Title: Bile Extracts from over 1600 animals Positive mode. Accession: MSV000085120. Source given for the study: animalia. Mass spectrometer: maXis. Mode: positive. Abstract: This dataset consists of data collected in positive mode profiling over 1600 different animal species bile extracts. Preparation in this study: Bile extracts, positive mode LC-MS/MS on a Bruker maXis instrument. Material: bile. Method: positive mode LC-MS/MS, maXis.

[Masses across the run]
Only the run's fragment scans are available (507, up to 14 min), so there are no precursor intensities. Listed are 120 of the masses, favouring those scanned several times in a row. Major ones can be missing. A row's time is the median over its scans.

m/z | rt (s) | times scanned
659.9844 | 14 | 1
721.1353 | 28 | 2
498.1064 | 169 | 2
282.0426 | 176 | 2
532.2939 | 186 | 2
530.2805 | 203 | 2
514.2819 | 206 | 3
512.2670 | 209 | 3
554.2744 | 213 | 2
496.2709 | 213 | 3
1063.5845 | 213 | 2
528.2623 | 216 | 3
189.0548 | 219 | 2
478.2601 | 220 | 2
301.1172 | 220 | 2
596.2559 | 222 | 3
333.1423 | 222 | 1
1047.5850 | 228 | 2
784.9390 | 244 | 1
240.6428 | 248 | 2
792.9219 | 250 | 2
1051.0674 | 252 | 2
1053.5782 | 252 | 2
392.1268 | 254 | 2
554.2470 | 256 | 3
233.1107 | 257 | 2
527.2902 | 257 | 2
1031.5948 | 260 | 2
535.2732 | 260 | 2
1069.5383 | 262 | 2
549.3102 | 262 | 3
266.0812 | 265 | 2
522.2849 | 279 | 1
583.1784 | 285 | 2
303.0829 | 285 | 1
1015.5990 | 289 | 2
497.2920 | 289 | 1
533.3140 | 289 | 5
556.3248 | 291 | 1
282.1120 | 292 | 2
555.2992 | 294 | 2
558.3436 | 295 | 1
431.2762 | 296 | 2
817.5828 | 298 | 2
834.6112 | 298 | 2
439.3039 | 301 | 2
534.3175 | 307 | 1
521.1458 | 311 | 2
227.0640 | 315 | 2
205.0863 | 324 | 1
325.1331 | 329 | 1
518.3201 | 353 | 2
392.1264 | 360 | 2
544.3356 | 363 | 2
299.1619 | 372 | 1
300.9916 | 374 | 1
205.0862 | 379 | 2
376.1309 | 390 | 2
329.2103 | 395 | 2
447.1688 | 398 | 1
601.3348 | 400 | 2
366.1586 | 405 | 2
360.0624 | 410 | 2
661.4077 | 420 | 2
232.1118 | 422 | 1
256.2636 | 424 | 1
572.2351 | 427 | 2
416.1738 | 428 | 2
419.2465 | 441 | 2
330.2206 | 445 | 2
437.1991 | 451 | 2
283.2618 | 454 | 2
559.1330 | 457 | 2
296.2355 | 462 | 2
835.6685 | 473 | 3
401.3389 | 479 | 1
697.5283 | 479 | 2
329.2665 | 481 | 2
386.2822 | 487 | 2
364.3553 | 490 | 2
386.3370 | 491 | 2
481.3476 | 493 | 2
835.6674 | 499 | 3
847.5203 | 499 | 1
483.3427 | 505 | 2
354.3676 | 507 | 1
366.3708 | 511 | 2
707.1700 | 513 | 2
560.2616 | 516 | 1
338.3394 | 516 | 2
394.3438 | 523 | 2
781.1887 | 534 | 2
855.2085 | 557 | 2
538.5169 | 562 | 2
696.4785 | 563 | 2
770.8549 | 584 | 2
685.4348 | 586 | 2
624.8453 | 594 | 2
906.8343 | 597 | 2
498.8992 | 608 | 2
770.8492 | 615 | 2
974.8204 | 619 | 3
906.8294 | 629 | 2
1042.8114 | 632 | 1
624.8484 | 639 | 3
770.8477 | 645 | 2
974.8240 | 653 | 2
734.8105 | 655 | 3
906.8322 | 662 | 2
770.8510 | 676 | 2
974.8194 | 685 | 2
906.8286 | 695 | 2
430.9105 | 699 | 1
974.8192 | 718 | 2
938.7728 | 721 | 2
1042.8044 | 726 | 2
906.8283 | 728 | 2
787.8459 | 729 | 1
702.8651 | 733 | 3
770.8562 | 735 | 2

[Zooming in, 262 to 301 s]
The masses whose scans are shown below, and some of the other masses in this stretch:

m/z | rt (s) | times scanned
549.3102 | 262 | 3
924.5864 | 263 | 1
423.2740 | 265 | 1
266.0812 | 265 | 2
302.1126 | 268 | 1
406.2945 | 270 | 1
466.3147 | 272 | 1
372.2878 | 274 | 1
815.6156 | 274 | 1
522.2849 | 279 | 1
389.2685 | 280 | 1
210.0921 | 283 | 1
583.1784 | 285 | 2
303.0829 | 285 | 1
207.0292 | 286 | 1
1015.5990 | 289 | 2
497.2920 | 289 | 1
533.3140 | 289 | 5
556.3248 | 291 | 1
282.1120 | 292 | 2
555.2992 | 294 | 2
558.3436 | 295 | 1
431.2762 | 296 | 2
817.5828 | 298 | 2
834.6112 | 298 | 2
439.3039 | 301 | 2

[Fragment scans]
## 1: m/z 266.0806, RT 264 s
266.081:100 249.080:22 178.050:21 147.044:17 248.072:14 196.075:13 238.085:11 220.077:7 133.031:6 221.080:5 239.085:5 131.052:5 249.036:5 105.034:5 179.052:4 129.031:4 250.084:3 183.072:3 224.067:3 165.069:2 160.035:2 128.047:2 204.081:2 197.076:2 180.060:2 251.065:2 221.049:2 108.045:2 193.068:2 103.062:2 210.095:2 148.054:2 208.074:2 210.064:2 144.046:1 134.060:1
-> The ion is C16H12NO3+.
Peaks:
  105.034: C7H5O+
  108.045: C6H6NO+
  134.060: C8H8NO+
  144.046: C9H6NO+
  147.044: C9H7O2+
  165.069: C13H9+
  178.050: C9H8NO3+ (C7H4 lost)
  196.075: C13H10NO+ (C3H2O2 lost)
  204.081: C15H10N+ (CH2O3 lost)
  208.074: C14H10NO+ (C2H2O2 lost)
  220.077: C15H10NO+ (CH2O2 lost)
  238.085: C15H12NO2+ (CO lost)
  248.072: C16H10NO2+ (H2O lost)
  266.081: C16H12NO3+ (precursor)

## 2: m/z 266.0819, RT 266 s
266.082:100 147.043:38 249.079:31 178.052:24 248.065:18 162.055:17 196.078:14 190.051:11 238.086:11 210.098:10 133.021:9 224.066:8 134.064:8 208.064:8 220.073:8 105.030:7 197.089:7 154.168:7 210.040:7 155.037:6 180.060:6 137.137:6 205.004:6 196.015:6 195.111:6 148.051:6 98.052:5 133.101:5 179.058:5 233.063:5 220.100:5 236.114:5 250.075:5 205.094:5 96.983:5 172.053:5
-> Best ion formula, uncertain: C16H12NO3+.

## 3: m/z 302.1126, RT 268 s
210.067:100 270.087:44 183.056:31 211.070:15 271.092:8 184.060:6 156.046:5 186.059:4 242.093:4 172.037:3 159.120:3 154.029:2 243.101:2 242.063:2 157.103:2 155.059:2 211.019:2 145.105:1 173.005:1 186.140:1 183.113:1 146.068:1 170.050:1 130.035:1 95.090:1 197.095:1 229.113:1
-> Likely formula C15H15N3O4 ([M+H]+, ion C15H16N3O4+).
Peaks:
  183.056: C11H7N2O+
  210.067: C12H8N3O+ (C3H8O3 lost)
  270.087: C14H12N3O3+ (CH4O lost)

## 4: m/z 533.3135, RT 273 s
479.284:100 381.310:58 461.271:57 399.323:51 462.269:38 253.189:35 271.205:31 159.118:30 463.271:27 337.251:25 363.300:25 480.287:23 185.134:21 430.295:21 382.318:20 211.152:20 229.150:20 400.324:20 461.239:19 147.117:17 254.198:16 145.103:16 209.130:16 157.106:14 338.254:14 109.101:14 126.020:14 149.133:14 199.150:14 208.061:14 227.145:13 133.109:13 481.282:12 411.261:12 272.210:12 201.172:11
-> Tentatively 5b-Cyprinol sulfate, CC(CCCC(CO)COS(=O)(=O)O)C1CCC2C3C(O)CC4CC(O)CCC4(C)C3CC(O)C12C or a related isomer (C27H48O8S, [M+H]+). Likely class: Steroids and steroid derivatives.
Peaks:
  109.101: C8H13+
  145.103: C11H13+
  147.117: C11H15+
  149.133: C11H17+
  157.106: C9H17S+
  159.118: C12H15+
  185.134: C14H17+
  211.152: C13H23S+
  271.205: C19H27O+
  337.251: C24H33O+
  411.261: C23H39O4S+
  461.271: C27H41O4S+
  463.271: C23H43O7S+ (C4H6O lost)
  479.284: C27H43O5S+ (3 H2O lost)
  481.282: C23H45O8S+ (C4H4 lost)

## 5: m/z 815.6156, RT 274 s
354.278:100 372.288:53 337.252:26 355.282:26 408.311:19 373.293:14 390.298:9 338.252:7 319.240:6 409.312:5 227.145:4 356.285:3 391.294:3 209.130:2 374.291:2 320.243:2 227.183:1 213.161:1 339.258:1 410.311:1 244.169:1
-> The ion is C48H83N2O8+.
Peaks:
  354.278: C24H36NO+
  372.288: C24H38NO2+
  408.311: C24H42NO4+

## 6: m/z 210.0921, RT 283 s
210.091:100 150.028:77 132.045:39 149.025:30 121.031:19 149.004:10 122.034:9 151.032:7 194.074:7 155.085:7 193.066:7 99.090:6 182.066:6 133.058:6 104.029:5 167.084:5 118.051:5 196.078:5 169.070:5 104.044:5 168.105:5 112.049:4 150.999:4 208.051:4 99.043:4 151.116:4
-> Losses from the precursor: C6H6 to 132.045. No confident formula. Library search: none.

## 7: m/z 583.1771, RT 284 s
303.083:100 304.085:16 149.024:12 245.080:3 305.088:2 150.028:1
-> The ion is C28H32NaO12+. Likely class: Benzene and substituted derivatives.
Peaks:
  149.024: C8H5O3+

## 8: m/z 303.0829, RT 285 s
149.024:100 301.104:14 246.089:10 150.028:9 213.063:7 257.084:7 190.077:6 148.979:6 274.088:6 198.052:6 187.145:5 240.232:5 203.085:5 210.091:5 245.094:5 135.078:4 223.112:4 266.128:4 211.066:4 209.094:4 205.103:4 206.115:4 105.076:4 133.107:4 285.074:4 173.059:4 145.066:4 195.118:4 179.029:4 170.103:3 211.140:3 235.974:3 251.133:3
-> Formula candidates: C12H19N2O3S2+, score 0.10. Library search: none.

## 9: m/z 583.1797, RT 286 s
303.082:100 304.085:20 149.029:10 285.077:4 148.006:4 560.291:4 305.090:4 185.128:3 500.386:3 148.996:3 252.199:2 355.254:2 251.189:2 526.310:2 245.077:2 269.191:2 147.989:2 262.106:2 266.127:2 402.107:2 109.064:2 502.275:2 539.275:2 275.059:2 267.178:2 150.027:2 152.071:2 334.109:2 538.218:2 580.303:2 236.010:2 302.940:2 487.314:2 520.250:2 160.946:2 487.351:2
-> The ion is C28H32NaO12+. This scan alone may not settle the call.

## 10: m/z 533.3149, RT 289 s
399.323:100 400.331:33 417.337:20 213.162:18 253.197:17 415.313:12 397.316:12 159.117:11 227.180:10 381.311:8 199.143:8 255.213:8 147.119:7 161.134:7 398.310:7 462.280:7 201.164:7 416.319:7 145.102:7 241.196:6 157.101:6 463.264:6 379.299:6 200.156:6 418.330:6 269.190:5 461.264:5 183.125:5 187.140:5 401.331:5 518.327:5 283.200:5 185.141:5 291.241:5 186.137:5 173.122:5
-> The ion is C27H49O8S+. Some main peaks are unassigned, so the spectrum may be mixed.

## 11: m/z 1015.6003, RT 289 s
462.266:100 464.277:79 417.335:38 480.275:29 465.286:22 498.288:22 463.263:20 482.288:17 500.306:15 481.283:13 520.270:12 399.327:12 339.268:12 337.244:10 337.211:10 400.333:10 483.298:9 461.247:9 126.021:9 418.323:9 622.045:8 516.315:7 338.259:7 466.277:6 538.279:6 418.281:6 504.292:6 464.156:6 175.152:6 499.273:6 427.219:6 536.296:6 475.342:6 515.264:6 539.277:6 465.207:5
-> Likely formula C27H44O8 ([2M+Na]+, ion C54H88NaO16+). This ion alone may not settle the call.
Peaks:
  337.211: C21H30NaO2+
  427.219: C18H35O11+

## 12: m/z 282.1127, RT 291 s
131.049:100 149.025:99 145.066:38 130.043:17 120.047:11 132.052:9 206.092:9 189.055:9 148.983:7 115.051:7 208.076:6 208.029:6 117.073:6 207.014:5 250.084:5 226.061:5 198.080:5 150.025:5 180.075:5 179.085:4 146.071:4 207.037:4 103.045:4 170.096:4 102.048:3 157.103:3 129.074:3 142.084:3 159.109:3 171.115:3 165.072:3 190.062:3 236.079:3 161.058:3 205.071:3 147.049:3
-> Best ion formula, uncertain: C17H16NO3+.
Peaks:
  131.049: C9H7O+
  145.066: C10H9O+
  149.025: C8H5O3+
  179.085: C14H11+
  189.055: C11H9O3+ (C6H7N lost)
  208.076: C14H10NO+ (C3H6O2 lost)
  250.084: C16H12NO2+ (CH4O lost)

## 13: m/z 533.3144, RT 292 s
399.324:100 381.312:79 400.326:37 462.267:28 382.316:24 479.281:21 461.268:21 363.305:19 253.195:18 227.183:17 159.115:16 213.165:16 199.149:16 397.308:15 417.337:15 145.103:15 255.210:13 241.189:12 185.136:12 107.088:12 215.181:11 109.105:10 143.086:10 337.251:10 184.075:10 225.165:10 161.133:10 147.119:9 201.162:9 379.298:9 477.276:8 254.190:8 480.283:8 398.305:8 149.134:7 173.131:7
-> The ion is C27H49O8S+. Some main peaks are unassigned, so the spectrum may be mixed.

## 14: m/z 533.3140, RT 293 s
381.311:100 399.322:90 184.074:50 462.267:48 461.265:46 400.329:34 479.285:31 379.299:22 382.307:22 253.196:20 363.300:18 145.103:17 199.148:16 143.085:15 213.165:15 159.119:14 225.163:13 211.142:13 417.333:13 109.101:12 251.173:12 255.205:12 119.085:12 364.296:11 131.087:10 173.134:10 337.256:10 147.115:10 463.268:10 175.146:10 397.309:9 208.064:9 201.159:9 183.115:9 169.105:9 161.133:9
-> Losses from the precursor: 3 H2O to 479.285. Small ions: 161.133 C12H17+. No confident formula. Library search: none.

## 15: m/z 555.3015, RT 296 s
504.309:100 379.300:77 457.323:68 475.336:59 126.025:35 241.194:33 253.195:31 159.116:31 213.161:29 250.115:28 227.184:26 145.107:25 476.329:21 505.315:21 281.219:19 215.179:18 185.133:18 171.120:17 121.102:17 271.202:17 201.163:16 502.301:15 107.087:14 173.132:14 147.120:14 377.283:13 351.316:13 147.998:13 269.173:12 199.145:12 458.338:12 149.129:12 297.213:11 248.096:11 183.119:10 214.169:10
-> Losses from the precursor: HPO3 to 475.336, H3PO4 to 457.323. Small ions: 121.102 C9H13+, 107.087 C8H11+. No confident formula. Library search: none.

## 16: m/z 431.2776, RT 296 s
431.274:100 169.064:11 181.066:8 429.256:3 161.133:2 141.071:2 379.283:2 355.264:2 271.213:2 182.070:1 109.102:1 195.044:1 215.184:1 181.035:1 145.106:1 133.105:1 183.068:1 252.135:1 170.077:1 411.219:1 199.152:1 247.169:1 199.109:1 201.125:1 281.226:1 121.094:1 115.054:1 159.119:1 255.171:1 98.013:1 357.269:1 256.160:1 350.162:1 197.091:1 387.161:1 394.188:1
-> The ion is C24H40NaO5+. This scan alone may not settle the call.
Peaks:
  109.102: C8H13+
  115.054: C9H7+
  141.071: C11H9+
  161.133: C12H17+
  181.066: C13H9O+
  199.109: C12H16NaO+
  201.125: C12H18NaO+
  255.171: C16H24NaO+
  431.274: C24H40NaO5+ (precursor)

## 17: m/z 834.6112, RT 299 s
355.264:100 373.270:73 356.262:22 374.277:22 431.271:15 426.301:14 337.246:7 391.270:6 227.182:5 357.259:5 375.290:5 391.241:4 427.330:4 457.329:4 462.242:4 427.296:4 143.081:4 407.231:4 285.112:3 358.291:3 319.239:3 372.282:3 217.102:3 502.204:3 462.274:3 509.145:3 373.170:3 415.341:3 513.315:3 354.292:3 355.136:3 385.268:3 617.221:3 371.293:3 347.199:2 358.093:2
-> Best ion formula, uncertain: C48H84NO10+.
Peaks:
  227.182: C17H23+
  355.264: C24H35O2+
  356.262: C23H34NO2+
  357.259: C27H33+
  373.270: C24H37O3+
  375.290: C24H39O3+
  391.241: C30H31+
  391.270: C20H39O7+
  426.301: C27H40NO3+
  431.271: C33H35+
  457.329: C29H45O4+

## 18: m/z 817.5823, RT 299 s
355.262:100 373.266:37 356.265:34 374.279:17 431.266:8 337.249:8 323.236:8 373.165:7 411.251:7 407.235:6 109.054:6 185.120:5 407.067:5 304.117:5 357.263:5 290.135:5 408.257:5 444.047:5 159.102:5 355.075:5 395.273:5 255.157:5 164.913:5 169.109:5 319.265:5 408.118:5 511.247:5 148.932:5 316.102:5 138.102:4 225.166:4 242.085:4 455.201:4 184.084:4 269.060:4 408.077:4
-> The ion is C48H81O10+. Likely class: Steroids and steroid derivatives.
Peaks:
  159.102: C8H15O3+
  225.166: C17H21+
  255.157: C14H23O4+
  319.265: C21H35O2+
  323.236: C23H31O+
  355.262: C24H35O2+
  357.263: C20H37O5+
  373.165: C21H25O6+
  395.273: C30H35+
  407.235: C30H31O+
  411.251: C26H35O4+
  431.266: C22H39O8+
Ranked candidates for C24H40O5 [2M+H]+:
  cholic acid, CC(CCC(=O)O)C1CCC2C3C(O)CC4CC(O)CCC4(C)C3CC(O)C12C 20%
  COC(=O)CCC(C)C1CCC2C3C(O)CC4CC(O)CCC4(C)C3CCC12O 11%
  avicholic acid, CC(CCC(=O)O)C1C(O)CC2C3C(O)CC4CC(O)CCC4(C)C3CCC21C 7%
  COC(=O)CC(C)C1CCC2C3C(O)CC4CC(O)CCC4(C)C3CC(O)C12C (in silico) 3%
  something else 59%

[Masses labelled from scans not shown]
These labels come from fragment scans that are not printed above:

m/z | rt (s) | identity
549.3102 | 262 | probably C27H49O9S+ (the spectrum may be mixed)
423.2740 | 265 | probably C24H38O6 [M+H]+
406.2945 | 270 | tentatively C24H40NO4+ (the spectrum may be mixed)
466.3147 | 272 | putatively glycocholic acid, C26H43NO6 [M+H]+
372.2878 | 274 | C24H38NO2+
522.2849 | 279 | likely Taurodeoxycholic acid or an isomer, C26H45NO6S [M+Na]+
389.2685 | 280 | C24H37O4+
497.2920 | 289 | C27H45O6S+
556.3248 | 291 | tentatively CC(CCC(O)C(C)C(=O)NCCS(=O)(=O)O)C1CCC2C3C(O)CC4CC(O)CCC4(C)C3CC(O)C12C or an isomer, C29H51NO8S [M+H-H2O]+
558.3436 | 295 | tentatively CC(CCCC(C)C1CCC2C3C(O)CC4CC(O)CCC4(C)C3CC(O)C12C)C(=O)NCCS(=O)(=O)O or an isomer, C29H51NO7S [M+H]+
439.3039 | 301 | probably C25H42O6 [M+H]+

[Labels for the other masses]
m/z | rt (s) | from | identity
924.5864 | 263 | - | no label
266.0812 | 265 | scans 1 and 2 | C16H12NO3+
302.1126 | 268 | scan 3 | probably C15H15N3O4 [M+H]+
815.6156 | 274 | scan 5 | C48H83N2O8+
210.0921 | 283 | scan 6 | no label
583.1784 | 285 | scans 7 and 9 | C28H32NaO12+
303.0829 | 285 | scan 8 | no label
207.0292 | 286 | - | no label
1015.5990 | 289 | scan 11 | probably C27H44O8 [2M+Na]+
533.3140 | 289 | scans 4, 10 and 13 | tentatively 5b-Cyprinol sulfate or an isomer, C27H48O8S [M+H]+
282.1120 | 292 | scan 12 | tentatively C17H16NO3+
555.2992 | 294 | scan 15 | no label
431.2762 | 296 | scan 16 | probably C24H40NaO5+
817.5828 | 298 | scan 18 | C48H81O10+
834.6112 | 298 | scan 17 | tentatively C48H84NO10+